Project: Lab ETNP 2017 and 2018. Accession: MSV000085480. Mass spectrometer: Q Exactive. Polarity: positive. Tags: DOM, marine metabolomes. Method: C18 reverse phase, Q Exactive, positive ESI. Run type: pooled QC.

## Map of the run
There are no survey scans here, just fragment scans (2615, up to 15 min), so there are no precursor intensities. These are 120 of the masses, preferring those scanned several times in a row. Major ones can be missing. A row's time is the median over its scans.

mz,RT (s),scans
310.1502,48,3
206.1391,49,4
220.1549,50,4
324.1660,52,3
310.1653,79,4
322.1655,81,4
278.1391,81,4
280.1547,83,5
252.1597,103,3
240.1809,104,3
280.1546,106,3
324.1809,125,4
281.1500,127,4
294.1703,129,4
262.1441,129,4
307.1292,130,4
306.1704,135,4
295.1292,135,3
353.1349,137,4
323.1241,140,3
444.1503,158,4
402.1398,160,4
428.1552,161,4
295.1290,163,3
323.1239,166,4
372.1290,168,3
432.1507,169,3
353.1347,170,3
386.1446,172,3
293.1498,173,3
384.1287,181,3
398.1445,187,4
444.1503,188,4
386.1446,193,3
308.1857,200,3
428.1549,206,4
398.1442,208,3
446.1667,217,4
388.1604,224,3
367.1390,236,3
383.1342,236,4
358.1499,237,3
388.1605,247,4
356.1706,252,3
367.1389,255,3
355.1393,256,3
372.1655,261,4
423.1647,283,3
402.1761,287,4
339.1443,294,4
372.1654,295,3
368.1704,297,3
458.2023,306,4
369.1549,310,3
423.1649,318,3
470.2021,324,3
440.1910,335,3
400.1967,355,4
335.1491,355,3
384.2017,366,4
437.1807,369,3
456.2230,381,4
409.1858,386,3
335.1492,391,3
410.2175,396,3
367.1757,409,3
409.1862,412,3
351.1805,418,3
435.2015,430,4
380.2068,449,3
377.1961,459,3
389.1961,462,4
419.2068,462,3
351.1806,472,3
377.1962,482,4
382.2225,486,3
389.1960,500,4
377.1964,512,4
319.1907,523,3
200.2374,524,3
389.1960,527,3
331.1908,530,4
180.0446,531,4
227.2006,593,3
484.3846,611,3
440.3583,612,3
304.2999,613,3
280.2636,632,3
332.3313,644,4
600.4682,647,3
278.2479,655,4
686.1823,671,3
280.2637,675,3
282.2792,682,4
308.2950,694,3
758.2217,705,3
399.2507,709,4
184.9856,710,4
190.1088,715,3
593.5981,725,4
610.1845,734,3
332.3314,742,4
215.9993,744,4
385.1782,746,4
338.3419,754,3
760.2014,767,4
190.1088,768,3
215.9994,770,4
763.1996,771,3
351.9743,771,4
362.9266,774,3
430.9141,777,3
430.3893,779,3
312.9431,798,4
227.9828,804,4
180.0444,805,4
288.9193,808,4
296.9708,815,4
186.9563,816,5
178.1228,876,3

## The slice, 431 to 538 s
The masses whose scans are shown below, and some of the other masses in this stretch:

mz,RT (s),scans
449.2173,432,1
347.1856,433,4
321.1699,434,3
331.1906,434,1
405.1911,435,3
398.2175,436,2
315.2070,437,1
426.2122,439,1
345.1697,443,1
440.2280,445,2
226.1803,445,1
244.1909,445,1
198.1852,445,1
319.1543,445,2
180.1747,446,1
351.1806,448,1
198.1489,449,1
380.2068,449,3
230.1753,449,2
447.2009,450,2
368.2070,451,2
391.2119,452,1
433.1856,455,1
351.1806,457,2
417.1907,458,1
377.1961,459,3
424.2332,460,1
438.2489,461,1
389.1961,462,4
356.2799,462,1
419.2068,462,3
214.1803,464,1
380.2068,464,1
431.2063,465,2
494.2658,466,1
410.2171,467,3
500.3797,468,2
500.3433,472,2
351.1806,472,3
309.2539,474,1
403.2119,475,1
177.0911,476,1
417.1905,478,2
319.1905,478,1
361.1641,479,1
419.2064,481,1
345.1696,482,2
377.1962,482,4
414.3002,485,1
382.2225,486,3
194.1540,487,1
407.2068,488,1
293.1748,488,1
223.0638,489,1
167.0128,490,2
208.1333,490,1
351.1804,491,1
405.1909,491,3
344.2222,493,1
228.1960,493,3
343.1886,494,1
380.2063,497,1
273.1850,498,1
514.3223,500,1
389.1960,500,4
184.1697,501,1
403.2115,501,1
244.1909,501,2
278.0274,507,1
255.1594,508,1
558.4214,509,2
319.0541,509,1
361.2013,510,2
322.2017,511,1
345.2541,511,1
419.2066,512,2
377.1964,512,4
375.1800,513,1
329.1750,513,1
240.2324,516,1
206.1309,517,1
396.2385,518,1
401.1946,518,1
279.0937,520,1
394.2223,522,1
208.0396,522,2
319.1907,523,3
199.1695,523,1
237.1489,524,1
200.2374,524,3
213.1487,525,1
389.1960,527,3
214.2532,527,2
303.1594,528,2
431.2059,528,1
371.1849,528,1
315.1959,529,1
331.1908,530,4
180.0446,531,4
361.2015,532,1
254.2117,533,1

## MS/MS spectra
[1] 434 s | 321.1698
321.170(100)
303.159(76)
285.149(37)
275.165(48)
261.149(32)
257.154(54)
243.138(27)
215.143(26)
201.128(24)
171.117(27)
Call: Ion formula C18H25O5+; adduct and structure open. Confidence 1.00.
Peak assignments: m/z 171.117 C13H15+; m/z 201.128 C14H17O+; m/z 215.143 C15H19O+; m/z 243.138 C16H19O2+ loss of C2H6O3; m/z 257.154 C17H21O2+ loss of CH2O2 + H2O; m/z 261.149 C16H21O3+ loss of C2H4O2; m/z 275.165 C17H23O3+ loss of CH2O2; m/z 285.149 C18H21O3+ loss of 2 H2O; m/z 303.159 C18H23O4+ loss of H2O; m/z 321.170 C18H25O5+ precursor

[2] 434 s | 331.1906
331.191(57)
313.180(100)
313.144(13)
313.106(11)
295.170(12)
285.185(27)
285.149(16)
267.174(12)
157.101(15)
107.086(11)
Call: Ion formula C20H27O4+; adduct and structure open. Confidence 1.00.
Peak assignments: m/z 107.086 C8H11+; m/z 157.101 C12H13+; m/z 267.174 C19H23O+ loss of CH2O2 + H2O; m/z 285.149 C18H21O3+ loss of C2H6O; m/z 285.185 C19H25O2+ loss of CH2O2; m/z 295.170 C20H23O2+ loss of 2 H2O; m/z 313.180 C20H25O3+ loss of H2O; m/z 331.191 C20H27O4+ precursor

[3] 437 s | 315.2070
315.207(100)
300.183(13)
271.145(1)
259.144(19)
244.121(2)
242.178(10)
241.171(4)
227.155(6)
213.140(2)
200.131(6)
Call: Best ion formula, uncertain: C19H27N2O2+. Confidence 0.52.
Peak assignments: m/z 200.131 C13H16N2+•; m/z 227.155 C15H19N2+ loss of C4H8O2; m/z 241.171 C16H21N2+ loss of C3H6O2; m/z 242.178 C16H22N2+•; m/z 259.144 C15H19N2O2+ loss of C4H8; m/z 271.145 C16H19N2O2+ loss of C3H8; m/z 300.183 C18H24N2O2+•; m/z 315.207 C19H27N2O2+ precursor

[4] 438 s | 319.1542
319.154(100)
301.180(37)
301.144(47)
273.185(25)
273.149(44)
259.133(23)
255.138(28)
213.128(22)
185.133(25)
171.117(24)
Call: Ion formula C18H23O5+; adduct and structure open. Confidence 1.00.
Peak assignments: m/z 171.117 C13H15+; m/z 185.133 C14H17+; m/z 213.128 C15H17O+; m/z 255.138 C17H19O2+ loss of CH2O2 + H2O; m/z 259.133 C16H19O3+ loss of C2H4O2; m/z 273.149 C17H21O3+ loss of CH2O2; m/z 301.144 C18H21O4+ loss of H2O; m/z 319.154 C18H23O5+ precursor

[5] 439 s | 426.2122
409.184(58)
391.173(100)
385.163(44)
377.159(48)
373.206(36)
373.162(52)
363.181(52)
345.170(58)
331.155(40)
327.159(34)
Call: C21H32NO8+; most likely C21H28O8 as [M+NH4]+. No structure assigned. Confidence 0.97.
Peak assignments: m/z 327.159 C20H23O4+; m/z 331.155 C19H23O5+; m/z 345.170 C20H25O5+; m/z 363.181 C20H27O6+ loss of CH5NO2; m/z 377.159 C20H25O7+

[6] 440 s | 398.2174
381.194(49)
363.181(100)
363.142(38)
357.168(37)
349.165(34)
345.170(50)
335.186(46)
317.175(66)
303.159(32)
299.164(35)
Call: C20H32NO7+; most likely C20H28O7 as [M+NH4]+. No structure assigned. Confidence 0.96.
Peak assignments: m/z 299.164 C19H23O3+; m/z 303.159 C18H23O4+; m/z 317.175 C19H25O4+; m/z 335.186 C19H27O5+ loss of CH5NO2; m/z 345.170 C20H25O5+ loss of 2 H2O + NH3; m/z 349.165 C19H25O6+; m/z 363.181 C20H27O6+ loss of H2O + NH3

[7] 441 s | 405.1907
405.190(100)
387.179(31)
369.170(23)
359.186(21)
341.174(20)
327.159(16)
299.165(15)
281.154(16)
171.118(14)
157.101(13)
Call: Ion formula C22H29O7+; adduct and structure open. Confidence 0.99.
Peak assignments: m/z 157.101 C12H13+; m/z 171.118 C13H15+; m/z 281.154 C19H21O2+; m/z 299.165 C19H23O3+; m/z 327.159 C20H23O4+ loss of C2H6O3; m/z 341.174 C21H25O4+ loss of CH2O2 + H2O; m/z 359.186 C21H27O5+ loss of CH2O2; m/z 369.170 C22H25O5+ loss of 2 H2O; m/z 387.179 C22H27O6+ loss of H2O; m/z 405.190 C22H29O7+ precursor

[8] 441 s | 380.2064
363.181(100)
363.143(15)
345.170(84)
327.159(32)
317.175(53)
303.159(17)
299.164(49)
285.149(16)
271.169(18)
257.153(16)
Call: C20H30NO6+; most likely C20H26O6 as [M+NH4]+. No structure assigned. Confidence 0.98.
Peak assignments: m/z 257.153 C17H21O2+; m/z 271.169 C18H23O2+; m/z 285.149 C18H21O3+; m/z 299.164 C19H23O3+; m/z 303.159 C18H23O4+ loss of C2H7NO2; m/z 317.175 C19H25O4+ loss of CH5NO2; m/z 327.159 C20H23O4+ loss of 2 H2O + NH3; m/z 345.170 C20H25O5+ loss of H2O + NH3; m/z 363.181 C20H27O6+ loss of NH3

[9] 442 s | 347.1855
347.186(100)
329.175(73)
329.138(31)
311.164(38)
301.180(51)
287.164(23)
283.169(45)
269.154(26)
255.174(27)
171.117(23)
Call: Ion formula C20H27O5+; adduct and structure open. Confidence 1.00.
Peak assignments: m/z 171.117 C13H15+; m/z 255.174 C18H23O+ loss of C2H4O4; m/z 269.154 C18H21O2+ loss of C2H6O3; m/z 283.169 C19H23O2+ loss of CH2O2 + H2O; m/z 287.164 C18H23O3+ loss of C2H4O2; m/z 301.180 C19H25O3+ loss of CH2O2; m/z 311.164 C20H23O3+ loss of 2 H2O; m/z 329.175 C20H25O4+ loss of H2O; m/z 347.186 C20H27O5+ precursor

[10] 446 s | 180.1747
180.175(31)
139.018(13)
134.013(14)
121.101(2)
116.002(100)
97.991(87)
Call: Ion formula C12H22N+; adduct and structure open. A better scan would help confirm this. Some main peaks are unassigned, so the spectrum may be mixed.

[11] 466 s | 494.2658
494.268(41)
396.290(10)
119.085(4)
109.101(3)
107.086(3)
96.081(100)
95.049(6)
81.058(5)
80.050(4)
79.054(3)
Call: Fragments with one fitting formula: 96.081 C6H10N+, 95.049 C6H7O+. Tentative formulas, best first: C26H41NO6P+ 0.11. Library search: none.

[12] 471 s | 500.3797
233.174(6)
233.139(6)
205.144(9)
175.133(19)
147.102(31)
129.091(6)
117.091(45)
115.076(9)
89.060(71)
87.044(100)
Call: Best ion formula, uncertain: C24H54NO9+. Confidence 0.57.
Peak assignments: m/z 87.044 C4H7O2+; m/z 89.060 C4H9O2+; m/z 115.076 C6H11O2+; m/z 117.091 C6H13O2+; m/z 129.091 C7H13O2+; m/z 147.102 C7H15O3+; m/z 175.133 C9H19O3+; m/z 205.144 C10H21O4+; m/z 233.139 C11H21O5+; m/z 233.174 C12H25O4+

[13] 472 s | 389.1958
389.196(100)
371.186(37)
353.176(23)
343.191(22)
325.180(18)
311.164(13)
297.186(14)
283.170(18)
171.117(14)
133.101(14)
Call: C22H29O6+; most likely C22H28O6 as [M+H]+. No structure assigned. Confidence 0.77.
Peak assignments: m/z 133.101 C10H13+; m/z 171.117 C13H15+; m/z 283.170 C19H23O2+; m/z 297.186 C20H25O2+ loss of C2H4O4; m/z 311.164 C20H23O3+ loss of C2H6O3; m/z 325.180 C21H25O3+ loss of CH2O2 + H2O; m/z 343.191 C21H27O4+ loss of CH2O2; m/z 371.186 C22H27O5+ loss of H2O; m/z 389.196 C22H29O6+ precursor

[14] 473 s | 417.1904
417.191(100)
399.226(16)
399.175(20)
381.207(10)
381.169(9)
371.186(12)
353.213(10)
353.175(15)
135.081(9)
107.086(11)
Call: Best ion formula, uncertain: C23H29O7+. Confidence 0.58.
Peak assignments: m/z 107.086 C8H11+; m/z 135.081 C9H11O+; m/z 353.175 C22H25O4+ loss of CH2O2 + H2O; m/z 371.186 C22H27O5+ loss of CH2O2; m/z 381.169 C23H25O5+ loss of 2 H2O; m/z 417.191 C23H29O7+ precursor

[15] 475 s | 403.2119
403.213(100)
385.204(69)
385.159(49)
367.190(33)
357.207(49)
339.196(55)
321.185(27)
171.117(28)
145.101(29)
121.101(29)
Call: Best ion formula, uncertain: C23H31O6+. Confidence 0.79.
Peak assignments: m/z 121.101 C9H13+; m/z 145.101 C11H13+; m/z 171.117 C13H15+; m/z 321.185 C22H25O2+; m/z 339.196 C22H27O3+ loss of CH2O2 + H2O; m/z 357.207 C22H29O4+ loss of CH2O2; m/z 367.190 C23H27O4+ loss of 2 H2O; m/z 403.213 C23H31O6+ precursor

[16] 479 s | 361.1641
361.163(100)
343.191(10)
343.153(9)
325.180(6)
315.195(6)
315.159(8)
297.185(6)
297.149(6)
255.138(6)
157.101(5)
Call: Precursor loses H2O to 343.153, CH2O2 to 315.159, CH2O2 + H2O to 297.149. Fragments with one fitting formula: 157.101 C12H13+. Formula: undetermined. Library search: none.

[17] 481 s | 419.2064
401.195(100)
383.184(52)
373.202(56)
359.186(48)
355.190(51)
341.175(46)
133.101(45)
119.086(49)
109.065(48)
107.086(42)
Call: Precursor loses H2O to 401.195, CH2O2 to 373.202, C2H4O2 to 359.186, CH2O2 + H2O to 355.190. Fragments with one fitting formula: 133.101 C10H13+, 119.086 C9H11+, 109.065 C7H9O+, 107.086 C8H11+. Formula: undetermined. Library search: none.

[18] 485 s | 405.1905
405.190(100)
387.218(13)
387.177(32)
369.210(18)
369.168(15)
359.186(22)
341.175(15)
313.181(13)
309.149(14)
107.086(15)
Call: Best ion formula, uncertain: C22H29O7+. Confidence 0.89.
Peak assignments: m/z 107.086 C8H11+; m/z 309.149 C20H21O3+; m/z 313.181 C20H25O3+ loss of C2H4O4; m/z 341.175 C21H25O4+ loss of CH2O2 + H2O; m/z 359.186 C21H27O5+ loss of CH2O2; m/z 405.190 C22H29O7+ precursor

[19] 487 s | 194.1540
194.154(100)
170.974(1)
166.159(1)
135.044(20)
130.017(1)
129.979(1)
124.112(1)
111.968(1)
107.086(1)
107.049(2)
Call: Best ion formula, uncertain: C12H20NO+.

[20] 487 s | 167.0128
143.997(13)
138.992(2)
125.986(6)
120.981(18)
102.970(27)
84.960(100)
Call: Likely inorganic or metal-containing ion. Confidence 0.80.

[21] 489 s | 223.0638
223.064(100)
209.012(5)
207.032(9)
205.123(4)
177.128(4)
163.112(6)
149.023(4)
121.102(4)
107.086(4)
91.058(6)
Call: Best ion formula, uncertain: C9H19S3+. A better scan would help confirm this.

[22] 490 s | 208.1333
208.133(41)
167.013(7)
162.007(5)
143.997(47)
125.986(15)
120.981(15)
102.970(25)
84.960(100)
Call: Best ion formula, uncertain: C12H18NO2+. Some main peaks are unassigned, so the spectrum may be mixed.

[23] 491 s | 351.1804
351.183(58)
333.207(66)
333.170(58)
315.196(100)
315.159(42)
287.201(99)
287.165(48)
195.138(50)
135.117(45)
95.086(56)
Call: Precursor loses H2O to 333.170, 2 H2O to 315.159, CH2O2 + H2O to 287.165. Fragments with one fitting formula: 135.117 C10H15+, 95.086 C7H11+. Formula: undetermined. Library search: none.

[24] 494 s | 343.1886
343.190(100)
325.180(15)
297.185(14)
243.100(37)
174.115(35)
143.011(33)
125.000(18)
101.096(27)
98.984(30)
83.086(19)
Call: [M+H]+ of C14H31O7P; a weak lead is bis(2-butoxyethyl) 2-hydroxyethyl phosphate, CCCCOCCOP(=O)(OCCO)OCCOCCCC or something close to it. Confidence 0.51.
Chance of each structure for C14H31O7P [M+H]+: 23% bis(2-butoxyethyl) 2-hydroxyethyl phosphate, CCCCOCCOP(=O)(OCCO)OCCOCCCC; 77% other
Peak assignments: m/z 83.086 C6H11+; m/z 98.984 H4O4P+; m/z 101.096 C6H13O+; m/z 125.000 C2H6O4P+; m/z 143.011 C2H8O5P+; m/z 243.100 C8H20O6P+; m/z 343.190 C14H32O7P+ precursor

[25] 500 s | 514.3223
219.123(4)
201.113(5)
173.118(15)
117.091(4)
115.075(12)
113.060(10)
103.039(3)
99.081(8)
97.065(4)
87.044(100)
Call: C23H48NO11+; most likely C23H44O11 as [M+NH4]+. No structure assigned. Confidence 0.88.
Peak assignments: m/z 87.044 C4H7O2+; m/z 99.081 C6H11O+; m/z 113.060 C6H9O2+; m/z 115.075 C6H11O2+; m/z 173.118 C9H17O3+; m/z 201.113 C10H17O4+

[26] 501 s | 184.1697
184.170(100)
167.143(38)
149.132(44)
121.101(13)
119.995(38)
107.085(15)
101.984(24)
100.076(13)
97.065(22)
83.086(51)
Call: C11H22NO+; most likely C11H21NO as [M+H]+. No structure assigned. Confidence 0.71.
Chance of each structure for C11H23NO2 [M+H-H2O]+: 18% 3-hydroxyundecanamide, CCCCCCCCC(O)CC(N)=O; 82% other
Peak assignments: m/z 83.086 C6H11+; m/z 97.065 C6H9O+ loss of C5H13N; m/z 100.076 C5H10NO+ loss of C6H12; m/z 107.085 C8H11+; m/z 121.101 C9H13+; m/z 149.132 C11H17+ loss of H2O + NH3; m/z 167.143 C11H19O+ loss of NH3; m/z 184.170 C11H22NO+ precursor

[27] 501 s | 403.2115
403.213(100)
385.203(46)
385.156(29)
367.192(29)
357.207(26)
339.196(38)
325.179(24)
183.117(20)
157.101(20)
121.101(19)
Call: Ion formula C23H31O6+; adduct and structure open. Confidence 0.99.
Peak assignments: m/z 121.101 C9H13+; m/z 157.101 C12H13+; m/z 183.117 C14H15+; m/z 325.179 C21H25O3+ loss of C2H6O3; m/z 339.196 C22H27O3+ loss of CH2O2 + H2O; m/z 357.207 C22H29O4+ loss of CH2O2; m/z 367.192 C23H27O4+ loss of 2 H2O; m/z 403.213 C23H31O6+ precursor

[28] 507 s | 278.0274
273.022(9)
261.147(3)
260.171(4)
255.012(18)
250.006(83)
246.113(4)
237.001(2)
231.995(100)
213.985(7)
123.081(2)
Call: Likely metal adduct ion. Confidence 0.59.

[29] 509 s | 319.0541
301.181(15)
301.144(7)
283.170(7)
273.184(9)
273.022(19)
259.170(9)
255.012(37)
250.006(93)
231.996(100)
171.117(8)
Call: Formula: undetermined. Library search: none.

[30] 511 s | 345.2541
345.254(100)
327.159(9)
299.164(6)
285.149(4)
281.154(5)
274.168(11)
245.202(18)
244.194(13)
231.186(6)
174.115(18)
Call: Ion formula C21H33N2O2+; adduct and structure open. A better scan would help confirm this. Confidence 0.97.
Peak assignments: m/z 174.115 C11H14N2+•; m/z 231.186 C15H23N2+; m/z 244.194 C16H24N2+•; m/z 245.202 C16H25N2+; m/z 274.168 C16H22N2O2+•; m/z 345.254 C21H33N2O2+ precursor

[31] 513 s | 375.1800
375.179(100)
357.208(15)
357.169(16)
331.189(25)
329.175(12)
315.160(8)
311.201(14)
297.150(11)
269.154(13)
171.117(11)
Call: Ion formula C21H27O6+; adduct and structure open. Confidence 1.00.
Peak assignments: m/z 171.117 C13H15+; m/z 269.154 C18H21O2+; m/z 297.150 C19H21O3+ loss of C2H6O3; m/z 315.160 C19H23O4+ loss of C2H4O2; m/z 329.175 C20H25O4+ loss of CH2O2; m/z 357.169 C21H25O5+ loss of H2O; m/z 375.179 C21H27O6+ precursor

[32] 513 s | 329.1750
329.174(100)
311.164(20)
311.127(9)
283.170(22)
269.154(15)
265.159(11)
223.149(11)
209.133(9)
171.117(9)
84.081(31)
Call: Precursor loses H2O to 311.164, CH2O2 to 283.170, C2H4O2 to 269.154, CH2O2 + H2O to 265.159. Fragments with one fitting formula: 171.117 C13H15+, 84.081 C5H10N+. Often a marker: 84.081 (lysine or pipecolate immonium); isomers are possible. Formula: undetermined. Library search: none.

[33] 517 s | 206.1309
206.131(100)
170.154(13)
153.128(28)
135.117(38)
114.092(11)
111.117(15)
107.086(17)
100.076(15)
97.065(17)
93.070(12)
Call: Best ion formula, uncertain: C10H21ClNO+. Confidence 0.80.
Peak assignments: m/z 93.070 C7H9+; m/z 97.065 C6H9O+; m/z 100.076 C5H10NO+; m/z 107.086 C8H11+; m/z 111.117 C8H15+ loss of C2H6ClNO; m/z 114.092 C6H12NO+ loss of C4H9Cl; m/z 170.154 C10H20NO+ loss of HCl; m/z 206.131 C10H21ClNO+ precursor

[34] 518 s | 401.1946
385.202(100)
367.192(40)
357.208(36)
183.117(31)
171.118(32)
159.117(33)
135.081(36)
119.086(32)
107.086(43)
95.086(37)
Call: C21H30NaO6+; most likely C21H30O6 as [M+Na]+. No structure assigned. This ion alone may not settle the call. Confidence 0.87.
Peak assignments: m/z 95.086 C7H11+; m/z 107.086 C8H11+; m/z 119.086 C9H11+; m/z 135.081 C9H11O+; m/z 159.117 C12H15+; m/z 171.118 C13H15+; m/z 183.117 C14H15+

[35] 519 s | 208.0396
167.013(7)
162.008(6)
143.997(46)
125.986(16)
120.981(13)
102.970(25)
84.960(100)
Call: Reads as calcium adduct ion (CaC7H10N3O2+). Confidence 0.80.

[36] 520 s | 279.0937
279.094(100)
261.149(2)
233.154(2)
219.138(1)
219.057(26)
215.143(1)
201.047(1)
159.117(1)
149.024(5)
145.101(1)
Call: Ion formula C18H16OP+; adduct and structure open. A better scan would help confirm this.

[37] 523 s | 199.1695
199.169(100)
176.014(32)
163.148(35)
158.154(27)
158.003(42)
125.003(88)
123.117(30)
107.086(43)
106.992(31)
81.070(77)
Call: C12H23O2+; most likely C12H22O2 as [M+H]+. No structure assigned. Confidence 0.79.
Peak assignments: m/z 81.070 C6H9+; m/z 107.086 C8H11+; m/z 123.117 C9H15+ loss of C3H8O2; m/z 163.148 C12H19+ loss of 2 H2O; m/z 199.169 C12H23O2+ precursor

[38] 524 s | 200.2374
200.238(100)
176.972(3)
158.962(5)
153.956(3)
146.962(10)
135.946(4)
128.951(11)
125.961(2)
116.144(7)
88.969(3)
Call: Best ion formula, uncertain: C13H30N+. This spectrum alone may not be enough to confirm it.

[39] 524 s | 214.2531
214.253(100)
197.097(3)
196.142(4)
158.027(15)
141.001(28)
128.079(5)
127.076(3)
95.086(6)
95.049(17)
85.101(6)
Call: Best ion formula, uncertain: C14H32N+.

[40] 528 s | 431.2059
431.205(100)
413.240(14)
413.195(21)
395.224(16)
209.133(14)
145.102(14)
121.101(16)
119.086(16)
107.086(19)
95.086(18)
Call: Best ion formula, uncertain: C24H31O7+. Confidence 0.76.
Peak assignments: m/z 95.086 C7H11+; m/z 107.086 C8H11+; m/z 119.086 C9H11+; m/z 121.101 C9H13+; m/z 145.102 C11H13+; m/z 209.133 C16H17+; m/z 413.195 C24H29O6+ loss of H2O; m/z 431.205 C24H31O7+ precursor

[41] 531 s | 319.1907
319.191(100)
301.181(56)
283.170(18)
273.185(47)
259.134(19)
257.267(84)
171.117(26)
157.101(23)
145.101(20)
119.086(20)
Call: Ion formula C19H27O4+; adduct and structure open. Confidence 1.00.
Peak assignments: m/z 119.086 C9H11+; m/z 145.101 C11H13+; m/z 157.101 C12H13+; m/z 171.117 C13H15+; m/z 259.134 C16H19O3+ loss of C3H8O; m/z 273.185 C18H25O2+ loss of CH2O2; m/z 283.170 C19H23O2+ loss of 2 H2O; m/z 301.181 C19H25O3+ loss of H2O; m/z 319.191 C19H27O4+ precursor

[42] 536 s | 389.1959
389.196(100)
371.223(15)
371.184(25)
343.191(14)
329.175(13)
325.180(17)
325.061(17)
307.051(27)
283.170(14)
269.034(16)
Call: Ion formula C22H29O6+; adduct and structure open. Confidence 0.98.
Peak assignments: m/z 283.170 C19H23O2+; m/z 325.180 C21H25O3+ loss of CH2O2 + H2O; m/z 329.175 C20H25O4+ loss of C2H4O2; m/z 343.191 C21H27O4+ loss of CH2O2; m/z 389.196 C22H29O6+ precursor

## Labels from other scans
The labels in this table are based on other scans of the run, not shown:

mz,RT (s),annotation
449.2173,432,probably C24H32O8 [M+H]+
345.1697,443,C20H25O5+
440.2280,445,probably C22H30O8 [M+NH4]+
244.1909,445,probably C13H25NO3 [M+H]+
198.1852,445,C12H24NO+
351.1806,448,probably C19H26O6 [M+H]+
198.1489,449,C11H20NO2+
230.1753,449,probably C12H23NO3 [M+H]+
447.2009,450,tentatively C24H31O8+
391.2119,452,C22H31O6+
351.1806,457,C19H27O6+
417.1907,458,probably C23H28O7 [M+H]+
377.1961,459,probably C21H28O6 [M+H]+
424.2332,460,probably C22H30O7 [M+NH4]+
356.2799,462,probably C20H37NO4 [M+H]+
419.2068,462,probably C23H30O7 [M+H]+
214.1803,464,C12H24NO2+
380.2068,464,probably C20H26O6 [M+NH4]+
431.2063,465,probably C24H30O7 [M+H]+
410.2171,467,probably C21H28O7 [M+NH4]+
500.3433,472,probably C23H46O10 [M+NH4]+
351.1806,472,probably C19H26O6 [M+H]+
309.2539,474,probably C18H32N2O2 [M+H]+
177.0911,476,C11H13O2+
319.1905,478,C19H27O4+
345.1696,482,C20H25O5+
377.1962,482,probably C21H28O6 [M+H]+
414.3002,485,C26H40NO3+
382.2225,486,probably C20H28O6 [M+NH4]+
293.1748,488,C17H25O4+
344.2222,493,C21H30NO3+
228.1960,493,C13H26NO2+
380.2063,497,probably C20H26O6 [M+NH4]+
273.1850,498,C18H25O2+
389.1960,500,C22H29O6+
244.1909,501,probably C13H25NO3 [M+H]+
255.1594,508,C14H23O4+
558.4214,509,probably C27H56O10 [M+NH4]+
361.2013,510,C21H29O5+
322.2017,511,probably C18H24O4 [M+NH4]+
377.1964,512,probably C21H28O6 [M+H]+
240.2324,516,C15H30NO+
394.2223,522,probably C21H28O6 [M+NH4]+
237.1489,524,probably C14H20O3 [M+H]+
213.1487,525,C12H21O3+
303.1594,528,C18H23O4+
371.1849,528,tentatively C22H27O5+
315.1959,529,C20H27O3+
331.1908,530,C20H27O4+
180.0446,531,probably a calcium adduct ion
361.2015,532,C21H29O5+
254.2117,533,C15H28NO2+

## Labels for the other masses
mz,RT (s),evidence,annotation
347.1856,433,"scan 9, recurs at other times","C20H27O5+ (perhaps background, or a peak's tail)"
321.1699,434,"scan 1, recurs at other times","C18H25O5+ (perhaps background, or a peak's tail)"
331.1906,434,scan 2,C20H27O4+
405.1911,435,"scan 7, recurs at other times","C22H29O7+ (perhaps background, or a peak's tail)"
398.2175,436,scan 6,probably C20H28O7 [M+NH4]+
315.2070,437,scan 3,tentatively C19H27N2O2+
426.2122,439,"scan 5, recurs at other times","probably C21H28O8 [M+NH4]+ (perhaps background, or a peak's tail)"
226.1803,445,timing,probably [M+H-H2O]+ of the molecule that gives 244.1909 (C13H25NO3)
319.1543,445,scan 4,C18H23O5+
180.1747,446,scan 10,probably C12H22N+ (the spectrum may be mixed)
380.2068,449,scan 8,probably C20H26O6 [M+NH4]+
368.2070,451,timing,probably [M+NH4]+ of the molecule that gives 351.1806 (C19H26O6)
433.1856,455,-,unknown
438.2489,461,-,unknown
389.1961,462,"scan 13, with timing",probably [M+H-H2O]+ of the molecule that gives 424.2332 (C22H30O7)
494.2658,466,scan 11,unknown
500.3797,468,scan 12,tentatively C24H54NO9+
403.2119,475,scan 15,tentatively C23H31O6+
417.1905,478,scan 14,tentatively C23H29O7+
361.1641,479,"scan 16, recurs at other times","unknown (perhaps background, or a peak's tail)"
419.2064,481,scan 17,unknown
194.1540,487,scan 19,tentatively C12H20NO+
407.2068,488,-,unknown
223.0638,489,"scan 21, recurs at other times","tentatively C9H19S3+ (perhaps background, or a peak's tail)"
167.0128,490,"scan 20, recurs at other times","probably an inorganic or metal-containing ion (perhaps background, or a peak's tail)"
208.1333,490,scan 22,tentatively C12H18NO2+ (the spectrum may be mixed)
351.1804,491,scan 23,unknown
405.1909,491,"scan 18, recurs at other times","tentatively C22H29O7+ (perhaps background, or a peak's tail)"
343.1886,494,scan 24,"tentatively bis(2-butoxyethyl) 2-hydroxyethyl phosphate or an isomer, C14H31O7P [M+H]+, usually a lab contaminant"
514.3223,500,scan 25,probably C23H44O11 [M+NH4]+
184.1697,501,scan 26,probably C11H21NO [M+H]+
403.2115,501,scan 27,C23H31O6+
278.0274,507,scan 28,probably a metal adduct ion
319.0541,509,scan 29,unknown
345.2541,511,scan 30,probably C21H33N2O2+
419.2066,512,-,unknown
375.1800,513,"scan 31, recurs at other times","C21H27O6+ (perhaps background, or a peak's tail)"
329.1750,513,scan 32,unknown
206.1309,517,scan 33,tentatively C10H21ClNO+
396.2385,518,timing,probably [M+NH4]+ of the molecule that gives 401.1946 (C21H30O6)
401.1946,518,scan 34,probably C21H30O6 [M+Na]+
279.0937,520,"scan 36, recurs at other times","probably C18H16OP+ (perhaps background, or a peak's tail)"
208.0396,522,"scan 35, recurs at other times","probably a calcium adduct ion (perhaps background, or a peak's tail)"
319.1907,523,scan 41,C19H27O4+
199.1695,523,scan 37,probably C12H22O2 [M+H]+
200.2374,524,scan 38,tentatively C13H30N+
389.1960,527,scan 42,C22H29O6+
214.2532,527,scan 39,tentatively C14H32N+
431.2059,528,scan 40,tentatively C24H31O7+

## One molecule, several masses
- At 445 s, 2 masses probably come from one molecule, C13H25NO3: 244.1909 [M+H]+ and 226.1803 [M+H-H2O]+.
- At 448 s, 2 masses probably come from one molecule, C19H26O6: 351.1806 [M+H]+ and 368.2070 [M+NH4]+.
- At 460 s, 2 masses probably come from one molecule, C22H30O7: 424.2332 [M+NH4]+ and 389.1961 [M+H-H2O]+.
- At 518 s, 2 masses probably come from one molecule, C21H30O6: 401.1946 [M+Na]+ and 396.2385 [M+NH4]+.